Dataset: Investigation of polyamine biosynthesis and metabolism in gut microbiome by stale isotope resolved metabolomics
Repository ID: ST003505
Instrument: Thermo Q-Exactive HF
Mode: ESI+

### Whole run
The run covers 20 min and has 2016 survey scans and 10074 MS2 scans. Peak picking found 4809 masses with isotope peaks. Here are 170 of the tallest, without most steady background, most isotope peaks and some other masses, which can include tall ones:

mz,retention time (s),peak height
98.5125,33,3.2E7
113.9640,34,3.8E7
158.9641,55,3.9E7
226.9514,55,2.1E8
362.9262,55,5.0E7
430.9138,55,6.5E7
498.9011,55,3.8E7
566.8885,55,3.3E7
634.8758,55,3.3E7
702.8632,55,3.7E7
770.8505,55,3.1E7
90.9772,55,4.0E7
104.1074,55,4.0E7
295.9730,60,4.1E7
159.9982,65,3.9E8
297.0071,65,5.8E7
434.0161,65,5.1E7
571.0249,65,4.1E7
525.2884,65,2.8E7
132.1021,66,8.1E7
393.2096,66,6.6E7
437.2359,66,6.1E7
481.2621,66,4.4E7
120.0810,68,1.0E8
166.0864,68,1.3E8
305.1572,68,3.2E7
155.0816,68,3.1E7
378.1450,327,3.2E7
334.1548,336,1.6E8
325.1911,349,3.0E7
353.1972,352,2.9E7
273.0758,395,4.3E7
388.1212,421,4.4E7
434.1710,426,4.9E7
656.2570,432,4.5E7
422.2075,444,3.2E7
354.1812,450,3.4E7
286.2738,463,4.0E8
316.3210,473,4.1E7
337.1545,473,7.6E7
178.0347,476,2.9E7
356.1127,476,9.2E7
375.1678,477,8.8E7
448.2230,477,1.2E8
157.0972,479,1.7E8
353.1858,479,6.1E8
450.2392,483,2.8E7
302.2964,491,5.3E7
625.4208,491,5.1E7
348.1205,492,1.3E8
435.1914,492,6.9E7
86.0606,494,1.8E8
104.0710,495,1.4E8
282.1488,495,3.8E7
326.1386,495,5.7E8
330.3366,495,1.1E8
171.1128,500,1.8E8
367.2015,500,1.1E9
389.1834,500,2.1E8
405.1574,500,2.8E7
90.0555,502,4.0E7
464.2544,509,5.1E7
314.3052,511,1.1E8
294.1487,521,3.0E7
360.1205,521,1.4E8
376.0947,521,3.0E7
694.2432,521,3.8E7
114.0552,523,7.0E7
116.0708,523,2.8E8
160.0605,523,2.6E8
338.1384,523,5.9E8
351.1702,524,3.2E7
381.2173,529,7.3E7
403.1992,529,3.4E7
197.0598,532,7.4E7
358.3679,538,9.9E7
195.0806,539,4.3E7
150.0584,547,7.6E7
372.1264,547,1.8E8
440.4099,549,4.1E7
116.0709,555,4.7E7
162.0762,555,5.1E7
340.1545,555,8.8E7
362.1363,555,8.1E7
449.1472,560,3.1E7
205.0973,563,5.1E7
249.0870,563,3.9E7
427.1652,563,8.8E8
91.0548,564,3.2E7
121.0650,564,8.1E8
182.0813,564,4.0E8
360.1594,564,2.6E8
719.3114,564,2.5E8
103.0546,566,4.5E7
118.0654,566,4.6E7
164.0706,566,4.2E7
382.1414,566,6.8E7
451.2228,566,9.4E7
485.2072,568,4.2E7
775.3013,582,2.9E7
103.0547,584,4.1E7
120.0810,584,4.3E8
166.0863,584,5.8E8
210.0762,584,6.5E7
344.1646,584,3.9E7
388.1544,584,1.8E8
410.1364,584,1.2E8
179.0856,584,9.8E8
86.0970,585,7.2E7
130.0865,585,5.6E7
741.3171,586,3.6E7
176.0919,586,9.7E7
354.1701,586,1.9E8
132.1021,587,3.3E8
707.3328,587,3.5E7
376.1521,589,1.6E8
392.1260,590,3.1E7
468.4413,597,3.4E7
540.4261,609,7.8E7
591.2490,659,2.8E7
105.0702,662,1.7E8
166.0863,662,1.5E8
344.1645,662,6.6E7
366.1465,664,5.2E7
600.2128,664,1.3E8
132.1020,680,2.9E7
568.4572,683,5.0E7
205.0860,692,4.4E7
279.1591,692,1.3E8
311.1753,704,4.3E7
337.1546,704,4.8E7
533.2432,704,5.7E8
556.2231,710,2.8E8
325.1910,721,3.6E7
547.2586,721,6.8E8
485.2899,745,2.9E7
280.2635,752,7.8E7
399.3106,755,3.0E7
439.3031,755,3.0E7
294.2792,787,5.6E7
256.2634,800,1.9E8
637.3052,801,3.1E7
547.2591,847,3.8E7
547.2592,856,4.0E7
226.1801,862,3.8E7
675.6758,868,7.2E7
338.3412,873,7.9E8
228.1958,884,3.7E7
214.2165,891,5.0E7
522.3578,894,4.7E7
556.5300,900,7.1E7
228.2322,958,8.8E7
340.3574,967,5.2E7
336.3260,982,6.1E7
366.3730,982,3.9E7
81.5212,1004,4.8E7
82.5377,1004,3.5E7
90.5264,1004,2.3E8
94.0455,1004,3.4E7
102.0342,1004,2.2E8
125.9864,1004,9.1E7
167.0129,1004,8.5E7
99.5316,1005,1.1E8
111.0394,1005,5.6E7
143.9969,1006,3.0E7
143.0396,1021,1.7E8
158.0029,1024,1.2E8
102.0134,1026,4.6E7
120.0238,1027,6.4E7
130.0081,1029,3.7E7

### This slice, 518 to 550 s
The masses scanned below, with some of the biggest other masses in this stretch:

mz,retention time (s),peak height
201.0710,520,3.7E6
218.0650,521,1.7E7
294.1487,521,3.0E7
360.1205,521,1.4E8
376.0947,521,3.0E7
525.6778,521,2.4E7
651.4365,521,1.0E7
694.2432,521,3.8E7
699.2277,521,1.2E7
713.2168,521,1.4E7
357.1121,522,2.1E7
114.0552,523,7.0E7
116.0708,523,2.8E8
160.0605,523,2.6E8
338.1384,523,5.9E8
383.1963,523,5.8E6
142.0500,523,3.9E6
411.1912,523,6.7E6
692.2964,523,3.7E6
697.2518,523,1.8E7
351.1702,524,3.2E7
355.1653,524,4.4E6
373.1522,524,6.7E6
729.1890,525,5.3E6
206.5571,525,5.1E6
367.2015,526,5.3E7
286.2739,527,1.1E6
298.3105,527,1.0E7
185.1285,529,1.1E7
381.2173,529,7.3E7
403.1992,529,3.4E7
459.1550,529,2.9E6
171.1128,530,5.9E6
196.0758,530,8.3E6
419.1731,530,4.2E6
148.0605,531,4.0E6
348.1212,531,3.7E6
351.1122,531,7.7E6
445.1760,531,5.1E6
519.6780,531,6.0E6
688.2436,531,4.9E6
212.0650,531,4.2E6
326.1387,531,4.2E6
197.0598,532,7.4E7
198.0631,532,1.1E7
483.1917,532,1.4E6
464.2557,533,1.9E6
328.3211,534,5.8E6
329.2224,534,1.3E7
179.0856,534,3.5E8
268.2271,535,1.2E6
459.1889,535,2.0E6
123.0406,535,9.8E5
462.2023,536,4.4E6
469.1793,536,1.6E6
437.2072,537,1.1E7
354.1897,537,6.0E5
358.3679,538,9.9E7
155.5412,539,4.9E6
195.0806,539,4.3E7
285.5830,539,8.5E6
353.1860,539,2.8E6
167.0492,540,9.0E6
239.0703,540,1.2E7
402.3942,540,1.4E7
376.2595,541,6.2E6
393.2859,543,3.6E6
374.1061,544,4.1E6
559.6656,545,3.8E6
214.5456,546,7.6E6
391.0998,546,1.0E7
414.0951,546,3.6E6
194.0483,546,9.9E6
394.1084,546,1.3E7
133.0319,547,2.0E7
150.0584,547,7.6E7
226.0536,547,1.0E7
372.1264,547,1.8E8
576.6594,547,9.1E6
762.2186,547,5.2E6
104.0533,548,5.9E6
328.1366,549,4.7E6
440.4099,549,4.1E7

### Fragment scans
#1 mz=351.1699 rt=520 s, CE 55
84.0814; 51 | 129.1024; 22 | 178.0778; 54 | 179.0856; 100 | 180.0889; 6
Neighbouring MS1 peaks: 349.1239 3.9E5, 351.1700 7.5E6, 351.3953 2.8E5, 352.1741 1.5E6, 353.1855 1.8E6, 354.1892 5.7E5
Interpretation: Likely formula C21H22N2O3 ([M+H]+, ion C21H23N2O3+). Class: Fluorenes.
Chance of each structure:
- 9H-fluoren-9-ylmethyl N-[(3S)-2-oxoazepan-3-yl]carbamate, O=C(NC1CCCCNC1=O)OCC1c2ccccc2-c2ccccc21 as [M+H]+, p=0.43
- Fmoc-Lys-OH, NCCCCC(NC(=O)OCC1c2ccccc2-c2ccccc21)C(=O)O as [M+H-H2O]+, p=0.16
- none of these, p=0.41

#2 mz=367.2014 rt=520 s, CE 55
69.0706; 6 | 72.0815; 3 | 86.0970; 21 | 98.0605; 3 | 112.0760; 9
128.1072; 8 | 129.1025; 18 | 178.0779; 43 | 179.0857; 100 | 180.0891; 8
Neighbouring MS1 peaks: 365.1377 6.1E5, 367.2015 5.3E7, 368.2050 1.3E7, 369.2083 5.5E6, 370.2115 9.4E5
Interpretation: Likely formula C22H26N2O3 ([M+H]+, ion C22H27N2O3+). Class: Fluorenes.
Chance of each structure for C22H26N2O3 [M+H]+:
- CC(=O)NCCCCCNC(=O)OCC1c2ccccc2-c2ccccc21 (in silico), p=0.22
- none of these, p=0.78

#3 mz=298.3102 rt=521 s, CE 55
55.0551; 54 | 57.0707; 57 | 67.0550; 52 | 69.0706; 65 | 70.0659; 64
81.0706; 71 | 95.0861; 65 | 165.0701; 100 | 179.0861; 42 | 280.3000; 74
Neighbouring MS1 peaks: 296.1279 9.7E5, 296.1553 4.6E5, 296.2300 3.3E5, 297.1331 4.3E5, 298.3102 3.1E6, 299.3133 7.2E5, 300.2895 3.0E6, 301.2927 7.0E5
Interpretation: Likely formula C19H39NO ([M+H]+, ion C19H40NO+).

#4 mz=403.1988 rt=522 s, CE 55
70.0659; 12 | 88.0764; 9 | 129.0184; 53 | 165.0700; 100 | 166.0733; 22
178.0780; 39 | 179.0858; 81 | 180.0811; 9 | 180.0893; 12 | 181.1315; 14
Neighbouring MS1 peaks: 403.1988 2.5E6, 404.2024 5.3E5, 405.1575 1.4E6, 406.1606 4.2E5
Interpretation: Likely formula C23H28N2O3 ([M+Na]+, ion C23H28N2NaO3+). Class: Fluorenes. Another ion of the same compound would help confirm this.

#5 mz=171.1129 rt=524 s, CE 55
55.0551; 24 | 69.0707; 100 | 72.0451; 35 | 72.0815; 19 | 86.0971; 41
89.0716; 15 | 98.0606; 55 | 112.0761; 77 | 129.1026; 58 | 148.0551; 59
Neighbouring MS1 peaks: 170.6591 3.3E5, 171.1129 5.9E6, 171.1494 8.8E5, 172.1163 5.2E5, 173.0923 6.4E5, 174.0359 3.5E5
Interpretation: Assigned product ions: 129.1026 C6H13N2O+, 112.0761 C6H10NO+, 98.0606 C5H8NO+, 69.0707 C5H9+. Likely formula C8H14N2O2 ([M+H]+, ion C8H15N2O2+).

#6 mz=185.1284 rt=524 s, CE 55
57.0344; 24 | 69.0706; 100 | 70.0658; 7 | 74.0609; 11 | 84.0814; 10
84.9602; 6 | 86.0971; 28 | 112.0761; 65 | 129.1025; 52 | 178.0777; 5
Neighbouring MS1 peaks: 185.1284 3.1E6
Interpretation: Likely formula C9H16N2O2 ([M+H]+, ion C9H17N2O2+).

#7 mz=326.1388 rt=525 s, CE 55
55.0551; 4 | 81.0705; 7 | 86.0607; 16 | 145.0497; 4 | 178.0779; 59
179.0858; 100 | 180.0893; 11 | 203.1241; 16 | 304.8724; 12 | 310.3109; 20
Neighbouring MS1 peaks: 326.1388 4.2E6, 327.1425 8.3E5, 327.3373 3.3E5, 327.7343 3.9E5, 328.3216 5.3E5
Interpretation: Likely formula C19H19NO4 ([M+H]+, ion C19H20NO4+). Class: Fluorenes.
Chance of each structure for C19H19NO4 [M+H]+:
- Fmoc-GABA-OH, O=C(O)CCCNC(=O)OCC1c2ccccc2-c2ccccc21, p=0.09
- CC(CNC(=O)OCC1c2ccccc2-c2ccccc21)C(=O)O, p=0.06
- none of these, p=0.85

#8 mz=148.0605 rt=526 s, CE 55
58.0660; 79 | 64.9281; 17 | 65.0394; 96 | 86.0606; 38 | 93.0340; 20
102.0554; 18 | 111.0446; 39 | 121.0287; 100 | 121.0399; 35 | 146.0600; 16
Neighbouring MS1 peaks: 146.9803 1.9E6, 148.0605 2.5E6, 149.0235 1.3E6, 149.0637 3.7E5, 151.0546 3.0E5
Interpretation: Peaks explained: 102.0554 C4H8NO2+, 86.0606 C4H8NO+, 58.0660 C3H8N+. Likely formula C5H9NO4 ([M+H]+, ion C5H10NO4+). Much of the strong signal is not assigned to this ion.

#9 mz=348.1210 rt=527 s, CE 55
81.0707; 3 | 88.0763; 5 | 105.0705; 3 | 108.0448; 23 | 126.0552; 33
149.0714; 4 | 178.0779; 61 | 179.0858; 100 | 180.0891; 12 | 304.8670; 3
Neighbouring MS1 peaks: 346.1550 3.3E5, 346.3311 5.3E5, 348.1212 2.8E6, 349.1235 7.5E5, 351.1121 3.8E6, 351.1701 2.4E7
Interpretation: Fragment formulas: 179.0858 C14H11+, 126.0552 C6H8NO2+, 108.0448 C6H6NO+. Likely formula C19H19NO4 ([M+Na]+, ion C19H19NNaO4+). Class: Fluorenes.
Chance of each structure for C19H19NO4 [M+Na]+:
- Fmoc-N-Me-Ala-OH, CC(C(=O)O)N(C)C(=O)OCC1c2ccccc2-c2ccccc21, p=0.19
- Fmoc-Abu-OH, CCC(NC(=O)OCC1c2ccccc2-c2ccccc21)C(=O)O, p=0.10
- 3-(9H-fluoren-9-ylmethoxycarbonylamino)butanoic acid, CC(CC(=O)O)NC(=O)OCC1c2ccccc2-c2ccccc21, p=0.08
- Fmoc-GABA-OH, O=C(O)CCCNC(=O)OCC1c2ccccc2-c2ccccc21, p=0.08
- COC(=O)C(C)NC(=O)OCC1c2ccccc2-c2ccccc21, p=0.06
- none of these, p=0.49

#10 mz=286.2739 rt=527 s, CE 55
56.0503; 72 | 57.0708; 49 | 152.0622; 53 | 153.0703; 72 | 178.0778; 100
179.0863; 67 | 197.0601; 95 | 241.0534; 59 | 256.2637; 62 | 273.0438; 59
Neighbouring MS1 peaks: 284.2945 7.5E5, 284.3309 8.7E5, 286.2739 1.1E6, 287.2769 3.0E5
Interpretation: Best ion formula, uncertain: C17H36NO2+.

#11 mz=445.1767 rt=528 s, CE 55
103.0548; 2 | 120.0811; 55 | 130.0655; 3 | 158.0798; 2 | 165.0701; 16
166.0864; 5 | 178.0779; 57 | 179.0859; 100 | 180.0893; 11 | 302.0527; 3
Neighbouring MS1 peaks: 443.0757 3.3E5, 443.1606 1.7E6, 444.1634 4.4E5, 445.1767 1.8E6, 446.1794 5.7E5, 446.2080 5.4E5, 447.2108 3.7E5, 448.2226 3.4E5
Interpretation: Assigned product ions: 179.0859 C14H11+, 166.0864 C9H12NO2+, 165.0701 C13H9+, 120.0811 C8H10N+. Likely formula C26H24N2O5 ([M+H]+, ion C26H25N2O5+). Class: Carboxylic acids and derivatives.
Chance of each structure for C26H24N2O5 [M+H]+:
- O=C(CNC(=O)OCC1c2ccccc2-c2ccccc21)NC(Cc1ccccc1)C(=O)O, p=0.44
- O=C(O)CNC(=O)C(Cc1ccccc1)NC(=O)OCC1c2ccccc2-c2ccccc21, p=0.05
- none of these, p=0.51

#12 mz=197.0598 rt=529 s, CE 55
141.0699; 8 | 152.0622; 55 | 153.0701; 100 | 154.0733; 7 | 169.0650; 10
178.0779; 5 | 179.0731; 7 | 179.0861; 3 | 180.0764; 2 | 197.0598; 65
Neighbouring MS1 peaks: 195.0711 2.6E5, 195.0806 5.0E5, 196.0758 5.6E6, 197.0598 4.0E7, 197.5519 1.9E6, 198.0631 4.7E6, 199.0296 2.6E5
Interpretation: Likely formula C13H8O2 ([M+H]+, ion C13H9O2+). Class: Coumarins and derivatives.
Chance of each structure for C13H8O2 [M+H]+:
- 6H-benzo[c]chromen-6-one, O=c1oc2ccccc2c2ccccc12, p=0.47
- C=c1oc(=O)c2cccc3cccc1c32, p=0.06
- none of these, p=0.47

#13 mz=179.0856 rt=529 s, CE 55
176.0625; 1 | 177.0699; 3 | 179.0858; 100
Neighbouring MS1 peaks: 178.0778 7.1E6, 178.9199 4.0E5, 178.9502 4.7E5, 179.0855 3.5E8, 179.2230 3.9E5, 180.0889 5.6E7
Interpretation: Ion formula C14H11+; adduct and structure open. Possibly formed in the source.

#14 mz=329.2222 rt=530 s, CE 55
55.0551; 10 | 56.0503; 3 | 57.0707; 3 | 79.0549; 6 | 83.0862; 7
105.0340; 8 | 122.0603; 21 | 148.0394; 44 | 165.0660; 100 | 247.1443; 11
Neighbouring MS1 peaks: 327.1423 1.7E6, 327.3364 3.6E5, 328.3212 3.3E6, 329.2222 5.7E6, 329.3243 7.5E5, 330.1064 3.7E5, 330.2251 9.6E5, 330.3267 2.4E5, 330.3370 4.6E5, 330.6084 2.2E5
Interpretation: Likely formula C20H28N2O2 ([M+H]+, ion C20H29N2O2+). Class: Benzene and substituted derivatives.
Chance of each structure for C20H28N2O2 [M+H]+:
- 4-N,4-N-dicyclohexylbenzene-1,4-dicarboxamide, NC(=O)c1ccc(C(=O)N(C2CCCCC2)C2CCCCC2)cc1, p=0.09
- 3-N,3-N-dicyclohexylbenzene-1,3-dicarboxamide, NC(=O)c1cccc(C(=O)N(C2CCCCC2)C2CCCCC2)c1, p=0.09
- none of these, p=0.82

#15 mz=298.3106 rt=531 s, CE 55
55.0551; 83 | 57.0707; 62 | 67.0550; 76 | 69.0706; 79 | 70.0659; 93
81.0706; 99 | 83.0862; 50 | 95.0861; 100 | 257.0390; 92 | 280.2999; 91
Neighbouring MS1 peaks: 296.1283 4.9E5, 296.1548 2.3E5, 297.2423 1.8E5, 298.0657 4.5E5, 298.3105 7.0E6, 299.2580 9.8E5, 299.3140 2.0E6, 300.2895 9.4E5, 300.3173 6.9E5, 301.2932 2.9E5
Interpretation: Fragments: 95.0861 C7H11+, 81.0706 C6H9+. Ion formula C19H40NO+; adduct and structure open.

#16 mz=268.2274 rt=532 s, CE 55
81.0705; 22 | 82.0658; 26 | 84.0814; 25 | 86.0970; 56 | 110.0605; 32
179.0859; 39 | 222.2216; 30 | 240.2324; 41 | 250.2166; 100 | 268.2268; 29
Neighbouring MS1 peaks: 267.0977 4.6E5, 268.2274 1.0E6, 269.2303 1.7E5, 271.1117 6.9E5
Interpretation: Assigned product ions: 240.2324 C15H30NO+, 110.0605 C6H8NO+, 86.0970 C5H12N+. Ion formula C16H30NO2+; adduct and structure open.

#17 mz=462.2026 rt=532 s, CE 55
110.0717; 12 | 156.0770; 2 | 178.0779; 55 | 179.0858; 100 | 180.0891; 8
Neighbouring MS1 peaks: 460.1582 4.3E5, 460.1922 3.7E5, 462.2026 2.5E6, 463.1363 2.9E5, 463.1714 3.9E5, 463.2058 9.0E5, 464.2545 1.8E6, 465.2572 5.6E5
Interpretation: Ion formula C26H28N3O5+; adduct and structure open. Another ion of the same compound would help confirm this.

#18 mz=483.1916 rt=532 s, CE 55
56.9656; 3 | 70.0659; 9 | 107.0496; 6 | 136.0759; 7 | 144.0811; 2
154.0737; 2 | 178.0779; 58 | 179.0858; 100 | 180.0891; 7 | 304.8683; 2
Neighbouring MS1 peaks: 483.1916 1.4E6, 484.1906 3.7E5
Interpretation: Best ion formula, uncertain: C29H27N2O5+.

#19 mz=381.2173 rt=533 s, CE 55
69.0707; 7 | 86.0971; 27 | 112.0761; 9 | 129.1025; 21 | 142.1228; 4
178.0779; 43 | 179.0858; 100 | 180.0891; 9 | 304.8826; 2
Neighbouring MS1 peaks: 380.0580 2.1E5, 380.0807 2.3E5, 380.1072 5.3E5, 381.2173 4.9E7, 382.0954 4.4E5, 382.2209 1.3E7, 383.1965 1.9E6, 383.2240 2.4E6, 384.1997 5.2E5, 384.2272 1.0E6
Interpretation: Elutes with scan 4, and together they fit one molecule, C23H28N2O3, as [M+Na]+ there and [M+H]+ here. The ion is then C23H29N2O3+.
Chance of each structure for C23H28N2O3 [M+H]+:
- CCC(=O)NCCCCCNC(=O)OCC1c2ccccc2-c2ccccc21 (in silico), p=0.21
- none of these, p=0.79

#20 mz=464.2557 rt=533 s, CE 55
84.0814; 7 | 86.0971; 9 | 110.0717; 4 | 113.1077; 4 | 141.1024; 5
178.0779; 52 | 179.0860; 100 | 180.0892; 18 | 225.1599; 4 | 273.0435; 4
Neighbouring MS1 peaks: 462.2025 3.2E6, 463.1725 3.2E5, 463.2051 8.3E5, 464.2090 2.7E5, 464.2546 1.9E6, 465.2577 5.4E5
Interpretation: Best ion formula, uncertain: C27H34N3O4+.

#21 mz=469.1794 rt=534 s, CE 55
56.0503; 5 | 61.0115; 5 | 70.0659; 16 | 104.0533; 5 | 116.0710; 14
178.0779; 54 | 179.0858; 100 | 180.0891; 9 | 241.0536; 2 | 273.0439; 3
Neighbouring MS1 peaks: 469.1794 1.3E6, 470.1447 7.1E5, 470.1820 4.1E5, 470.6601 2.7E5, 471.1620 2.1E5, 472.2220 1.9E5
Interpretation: Likely formula C25H28N2O5S ([M+H]+, ion C25H29N2O5S+).
Chance of each structure for C25H28N2O5S [M+H]+:
- CSCCC(NC(=O)C1CCCN1C(=O)OCC1c2ccccc2-c2ccccc21)C(=O)O, p=0.24
- CSCCC(NC(=O)OCC1c2ccccc2-c2ccccc21)C(=O)N1CCCC1C(=O)O (in silico), p=0.11
- none of these, p=0.65

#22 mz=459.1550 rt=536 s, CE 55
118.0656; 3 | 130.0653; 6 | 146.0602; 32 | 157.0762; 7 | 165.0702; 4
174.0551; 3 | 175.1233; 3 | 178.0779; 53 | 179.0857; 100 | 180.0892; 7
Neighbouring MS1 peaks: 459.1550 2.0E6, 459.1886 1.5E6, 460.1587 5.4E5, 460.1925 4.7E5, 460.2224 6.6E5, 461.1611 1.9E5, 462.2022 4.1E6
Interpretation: Ion formula C26H23N2O6+; adduct and structure open.

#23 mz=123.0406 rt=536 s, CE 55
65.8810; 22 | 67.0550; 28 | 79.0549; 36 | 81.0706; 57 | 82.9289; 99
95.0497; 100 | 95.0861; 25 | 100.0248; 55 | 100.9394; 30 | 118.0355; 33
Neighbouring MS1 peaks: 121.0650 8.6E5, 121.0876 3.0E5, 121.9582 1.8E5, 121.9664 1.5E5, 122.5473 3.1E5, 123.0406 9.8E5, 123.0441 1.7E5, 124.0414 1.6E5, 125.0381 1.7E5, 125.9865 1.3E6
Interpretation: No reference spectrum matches. Formula: undetermined. Fragments with one fitting formula: 67.0550 C5H7+.

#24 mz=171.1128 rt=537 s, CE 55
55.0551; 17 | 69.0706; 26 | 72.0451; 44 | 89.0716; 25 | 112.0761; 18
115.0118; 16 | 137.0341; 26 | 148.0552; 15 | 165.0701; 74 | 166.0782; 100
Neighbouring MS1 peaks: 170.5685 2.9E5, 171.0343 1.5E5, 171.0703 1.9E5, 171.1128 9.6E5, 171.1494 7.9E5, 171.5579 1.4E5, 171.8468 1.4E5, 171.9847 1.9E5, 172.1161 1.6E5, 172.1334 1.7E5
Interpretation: Best ion formula, uncertain: C8H15N2O2+. The call may need more than this one scan. Much of the strong signal is not assigned to this ion. The spectrum may be mixed.

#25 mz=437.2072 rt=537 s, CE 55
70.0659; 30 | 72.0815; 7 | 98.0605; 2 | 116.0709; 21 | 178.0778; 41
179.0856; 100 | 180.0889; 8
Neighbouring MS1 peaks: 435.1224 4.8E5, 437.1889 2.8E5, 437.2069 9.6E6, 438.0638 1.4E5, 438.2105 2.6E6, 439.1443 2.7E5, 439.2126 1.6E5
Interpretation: Assigned ions: 179.0856 C14H11+, 116.0709 C5H10NO2+, 72.0815 C4H10N+, 70.0659 C4H8N+. Likely formula C25H28N2O5 ([M+H]+, ion C25H29N2O5+).
Chance of each structure for C25H28N2O5 [M+H]+:
- CC(C)C(NC(=O)OCC1c2ccccc2-c2ccccc21)C(=O)N1CCCC1C(=O)O, p=0.33
- CC(C)C(NC(=O)C1CCCN1C(=O)OCC1c2ccccc2-c2ccccc21)C(=O)O, p=0.09
- none of these, p=0.58

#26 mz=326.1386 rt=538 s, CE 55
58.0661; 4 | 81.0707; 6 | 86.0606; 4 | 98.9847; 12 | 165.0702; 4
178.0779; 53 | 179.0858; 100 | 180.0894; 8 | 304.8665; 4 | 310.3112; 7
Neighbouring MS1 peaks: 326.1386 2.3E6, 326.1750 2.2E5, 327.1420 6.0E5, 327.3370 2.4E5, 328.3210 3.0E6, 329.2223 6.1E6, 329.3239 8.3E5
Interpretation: Best ion formula, uncertain: C19H20NO4+. Class: Fluorenes.

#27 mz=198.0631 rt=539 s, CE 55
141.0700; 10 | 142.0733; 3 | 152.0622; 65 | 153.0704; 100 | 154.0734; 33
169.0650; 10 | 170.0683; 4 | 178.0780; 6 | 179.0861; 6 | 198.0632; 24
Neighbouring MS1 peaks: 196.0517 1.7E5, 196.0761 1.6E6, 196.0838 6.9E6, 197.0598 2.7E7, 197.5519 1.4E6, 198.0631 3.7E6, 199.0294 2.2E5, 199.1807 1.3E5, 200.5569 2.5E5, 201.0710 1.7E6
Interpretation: [M+H]+ of C13H8O2; best candidate, uncertain: 6H-benzo[c]chromen-6-one, O=c1oc2ccccc2c2ccccc12. The selected precursor is its M+1 isotope peak.

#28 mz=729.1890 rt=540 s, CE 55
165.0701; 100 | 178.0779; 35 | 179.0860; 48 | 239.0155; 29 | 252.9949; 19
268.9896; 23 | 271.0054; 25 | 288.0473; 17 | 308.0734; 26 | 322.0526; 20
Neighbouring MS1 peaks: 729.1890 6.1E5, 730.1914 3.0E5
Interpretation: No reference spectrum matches. Formula: undetermined.

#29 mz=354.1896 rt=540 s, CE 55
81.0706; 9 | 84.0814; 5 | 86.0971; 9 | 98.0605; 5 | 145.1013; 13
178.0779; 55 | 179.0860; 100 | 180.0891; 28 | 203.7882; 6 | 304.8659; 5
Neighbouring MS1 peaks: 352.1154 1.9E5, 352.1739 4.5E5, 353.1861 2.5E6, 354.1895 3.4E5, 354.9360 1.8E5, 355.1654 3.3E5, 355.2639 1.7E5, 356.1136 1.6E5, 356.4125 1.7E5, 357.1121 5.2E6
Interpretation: Likely formula C21H24N2O3 ([M+H]+, ion C21H25N2O3+). Class: Fluorenes. The selected precursor is its M+1 isotope peak.

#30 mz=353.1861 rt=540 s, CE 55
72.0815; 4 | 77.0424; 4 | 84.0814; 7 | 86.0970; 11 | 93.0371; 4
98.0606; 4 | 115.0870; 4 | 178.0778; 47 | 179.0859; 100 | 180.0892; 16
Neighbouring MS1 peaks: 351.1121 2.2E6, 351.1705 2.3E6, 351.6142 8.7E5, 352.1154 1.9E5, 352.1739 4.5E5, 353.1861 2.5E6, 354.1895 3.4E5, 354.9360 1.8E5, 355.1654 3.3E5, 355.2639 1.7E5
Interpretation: Likely formula C21H24N2O3 ([M+H]+, ion C21H25N2O3+). Class: Fluorenes.
Chance of each structure for C21H24N2O3 [M+H]+:
- CC(=O)NCCCCNC(=O)OCC1c2ccccc2-c2ccccc21 (in silico), p=0.22
- none of these, p=0.78

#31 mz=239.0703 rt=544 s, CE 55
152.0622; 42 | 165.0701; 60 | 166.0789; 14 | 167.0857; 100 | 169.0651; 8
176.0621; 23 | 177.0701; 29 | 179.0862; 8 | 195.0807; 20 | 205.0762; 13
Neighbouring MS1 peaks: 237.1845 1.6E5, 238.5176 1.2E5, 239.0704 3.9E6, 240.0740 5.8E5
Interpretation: Likely formula C15H10O3 ([M+H]+, ion C15H11O3+).

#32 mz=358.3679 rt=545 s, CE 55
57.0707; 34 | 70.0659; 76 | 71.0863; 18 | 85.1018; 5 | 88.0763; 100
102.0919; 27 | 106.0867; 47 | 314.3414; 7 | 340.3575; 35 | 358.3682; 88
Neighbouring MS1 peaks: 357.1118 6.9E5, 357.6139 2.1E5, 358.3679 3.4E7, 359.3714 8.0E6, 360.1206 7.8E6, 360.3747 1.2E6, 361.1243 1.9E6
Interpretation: Ion formula C22H48NO2+; adduct and structure open.

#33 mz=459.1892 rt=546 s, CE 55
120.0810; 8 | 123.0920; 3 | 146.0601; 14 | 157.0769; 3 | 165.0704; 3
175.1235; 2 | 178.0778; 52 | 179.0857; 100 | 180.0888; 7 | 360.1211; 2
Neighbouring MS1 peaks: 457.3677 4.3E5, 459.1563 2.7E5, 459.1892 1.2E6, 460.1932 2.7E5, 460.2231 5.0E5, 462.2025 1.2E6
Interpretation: Comes out with scan 25, and the two masses fit one molecule, C25H28N2O5, as [M+H]+ there and [M+Na]+ here. So this ion is probably C25H28N2NaO5+.

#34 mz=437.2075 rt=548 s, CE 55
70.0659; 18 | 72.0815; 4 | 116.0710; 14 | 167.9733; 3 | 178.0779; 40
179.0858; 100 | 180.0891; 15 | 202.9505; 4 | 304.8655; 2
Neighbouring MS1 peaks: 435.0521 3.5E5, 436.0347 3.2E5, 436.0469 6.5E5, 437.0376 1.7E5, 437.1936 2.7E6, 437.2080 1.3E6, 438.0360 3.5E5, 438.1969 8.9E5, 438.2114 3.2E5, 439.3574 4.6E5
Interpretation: Likely formula C25H28N2O5 ([M+H]+, ion C25H29N2O5+).
Chance of each structure for C25H28N2O5 [M+H]+:
- CC(C)C(NC(=O)OCC1c2ccccc2-c2ccccc21)C(=O)N1CCCC1C(=O)O, p=0.33
- CC(C)C(NC(=O)C1CCCN1C(=O)OCC1c2ccccc2-c2ccccc21)C(=O)O, p=0.09
- none of these, p=0.58

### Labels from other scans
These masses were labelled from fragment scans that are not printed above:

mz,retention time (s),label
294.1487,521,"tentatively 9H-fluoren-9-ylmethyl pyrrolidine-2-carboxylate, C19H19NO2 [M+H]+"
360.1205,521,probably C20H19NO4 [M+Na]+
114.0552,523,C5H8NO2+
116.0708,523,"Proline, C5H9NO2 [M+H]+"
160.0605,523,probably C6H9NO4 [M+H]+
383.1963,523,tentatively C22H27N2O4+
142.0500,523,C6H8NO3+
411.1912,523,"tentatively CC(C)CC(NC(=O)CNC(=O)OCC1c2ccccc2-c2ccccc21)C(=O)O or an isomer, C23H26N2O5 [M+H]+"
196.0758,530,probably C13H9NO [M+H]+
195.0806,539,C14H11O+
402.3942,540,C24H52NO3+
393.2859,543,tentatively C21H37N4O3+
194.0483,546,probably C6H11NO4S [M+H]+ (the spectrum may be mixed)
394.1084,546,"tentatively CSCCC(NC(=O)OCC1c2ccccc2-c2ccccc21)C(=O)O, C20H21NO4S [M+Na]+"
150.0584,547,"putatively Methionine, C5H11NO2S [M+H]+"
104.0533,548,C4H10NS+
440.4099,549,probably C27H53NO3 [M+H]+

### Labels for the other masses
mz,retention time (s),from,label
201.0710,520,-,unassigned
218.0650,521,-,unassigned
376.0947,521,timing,probably [M+K]+ of the molecule that gives 360.1205 (C20H19NO4)
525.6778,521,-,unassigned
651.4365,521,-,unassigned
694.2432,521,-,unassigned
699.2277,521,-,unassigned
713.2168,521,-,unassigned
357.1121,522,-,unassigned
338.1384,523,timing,probably [M+H]+ of the molecule that gives 360.1205 (C20H19NO4)
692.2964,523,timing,probably [2M+NH4]+ of the molecule that gives 360.1205 (C20H19NO4)
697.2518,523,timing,probably [2M+Na]+ of the molecule that gives 360.1205 (C20H19NO4)
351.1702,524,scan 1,probably C21H22N2O3 [M+H]+
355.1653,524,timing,probably [M+NH4]+ of the molecule that gives 360.1205 (C20H19NO4)
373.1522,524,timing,probably [M+Na]+ of the molecule that gives 351.1702 (C21H22N2O3)
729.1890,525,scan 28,unassigned
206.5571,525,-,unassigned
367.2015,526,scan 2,probably C22H26N2O3 [M+H]+
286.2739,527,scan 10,tentatively C17H36NO2+
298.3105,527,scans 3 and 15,probably C19H39NO [M+H]+
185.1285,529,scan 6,probably C9H16N2O2 [M+H]+
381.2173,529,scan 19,probably C23H28N2O3 [M+H]+
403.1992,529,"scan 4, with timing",probably [M+Na]+ of the molecule that gives 381.2173 (C23H28N2O3)
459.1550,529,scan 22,C26H23N2O6+
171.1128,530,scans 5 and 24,probably C8H14N2O2 [M+H]+
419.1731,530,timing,probably [M+K]+ of the molecule that gives 381.2173 (C23H28N2O3)
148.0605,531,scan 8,probably C5H9NO4 [M+H]+ (the spectrum may be mixed)
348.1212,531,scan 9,probably C19H19NO4 [M+Na]+
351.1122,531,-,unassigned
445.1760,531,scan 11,probably C26H24N2O5 [M+H]+
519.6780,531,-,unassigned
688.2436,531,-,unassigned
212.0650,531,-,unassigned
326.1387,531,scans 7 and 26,probably C19H19NO4 [M+H]+
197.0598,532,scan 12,probably C13H8O2 [M+H]+
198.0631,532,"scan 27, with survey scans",probably an isotope peak of 197.0598
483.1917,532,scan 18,tentatively C29H27N2O5+
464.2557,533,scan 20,tentatively C27H34N3O4+
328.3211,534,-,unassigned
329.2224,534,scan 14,probably C20H28N2O2 [M+H]+
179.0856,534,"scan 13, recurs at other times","probably C14H11+ (perhaps background, or a peak's tail)"
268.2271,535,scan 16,C16H30NO2+
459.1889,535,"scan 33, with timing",probably [M+Na]+ of the molecule that gives 437.2072 (C25H28N2O5)
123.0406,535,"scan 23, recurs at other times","unassigned (perhaps background, or a peak's tail)"
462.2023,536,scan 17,probably C26H28N3O5+
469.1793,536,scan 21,probably C25H28N2O5S [M+H]+
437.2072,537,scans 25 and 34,probably C25H28N2O5 [M+H]+
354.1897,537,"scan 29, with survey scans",probably an isotope peak of 353.1860
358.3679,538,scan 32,C22H48NO2+
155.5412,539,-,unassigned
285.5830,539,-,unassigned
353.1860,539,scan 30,probably C21H24N2O3 [M+H]+
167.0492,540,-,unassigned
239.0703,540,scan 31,probably C15H10O3 [M+H]+
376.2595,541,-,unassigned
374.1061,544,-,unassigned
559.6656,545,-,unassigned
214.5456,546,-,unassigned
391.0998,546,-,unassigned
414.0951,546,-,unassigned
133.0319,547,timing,probably [M+H-NH3]+ of the molecule that gives 150.0584 (putatively Methionine)
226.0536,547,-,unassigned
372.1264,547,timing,probably [M+H]+ of the molecule that gives 394.1084 (tentatively CSCCC(NC(=O)OCC1c2ccccc2-c2ccccc21)C(=O)O)
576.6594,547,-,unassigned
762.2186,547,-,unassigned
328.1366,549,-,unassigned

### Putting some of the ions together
- At 521 s, 6 masses probably come from one molecule, C20H19NO4: 360.1205 [M+Na]+, 338.1384 [M+H]+, 355.1653 [M+NH4]+, 376.0947 [M+K]+, 697.2518 [2M+Na]+ and 692.2964 [2M+NH4]+.
- At 524 s, 2 masses probably come from one molecule, C21H22N2O3: 351.1702 [M+H]+ and 373.1522 [M+Na]+.
- At 529 s, 3 masses probably come from one molecule, C23H28N2O3: 381.2173 [M+H]+, 403.1992 [M+Na]+ and 419.1731 [M+K]+.
- At 537 s, 2 masses probably come from one molecule, C25H28N2O5: 437.2072 [M+H]+ and 459.1889 [M+Na]+.
- At 546 s, 2 masses probably come from one molecule, tentatively CSCCC(NC(=O)OCC1c2ccccc2-c2ccccc21)C(=O)O (C20H21NO4S): 394.1084 [M+Na]+ and 372.1264 [M+H]+.
- At 547 s, 2 masses probably come from one molecule, putatively Methionine (C5H11NO2S): 150.0584 [M+H]+ and 133.0319 [M+H-NH3]+.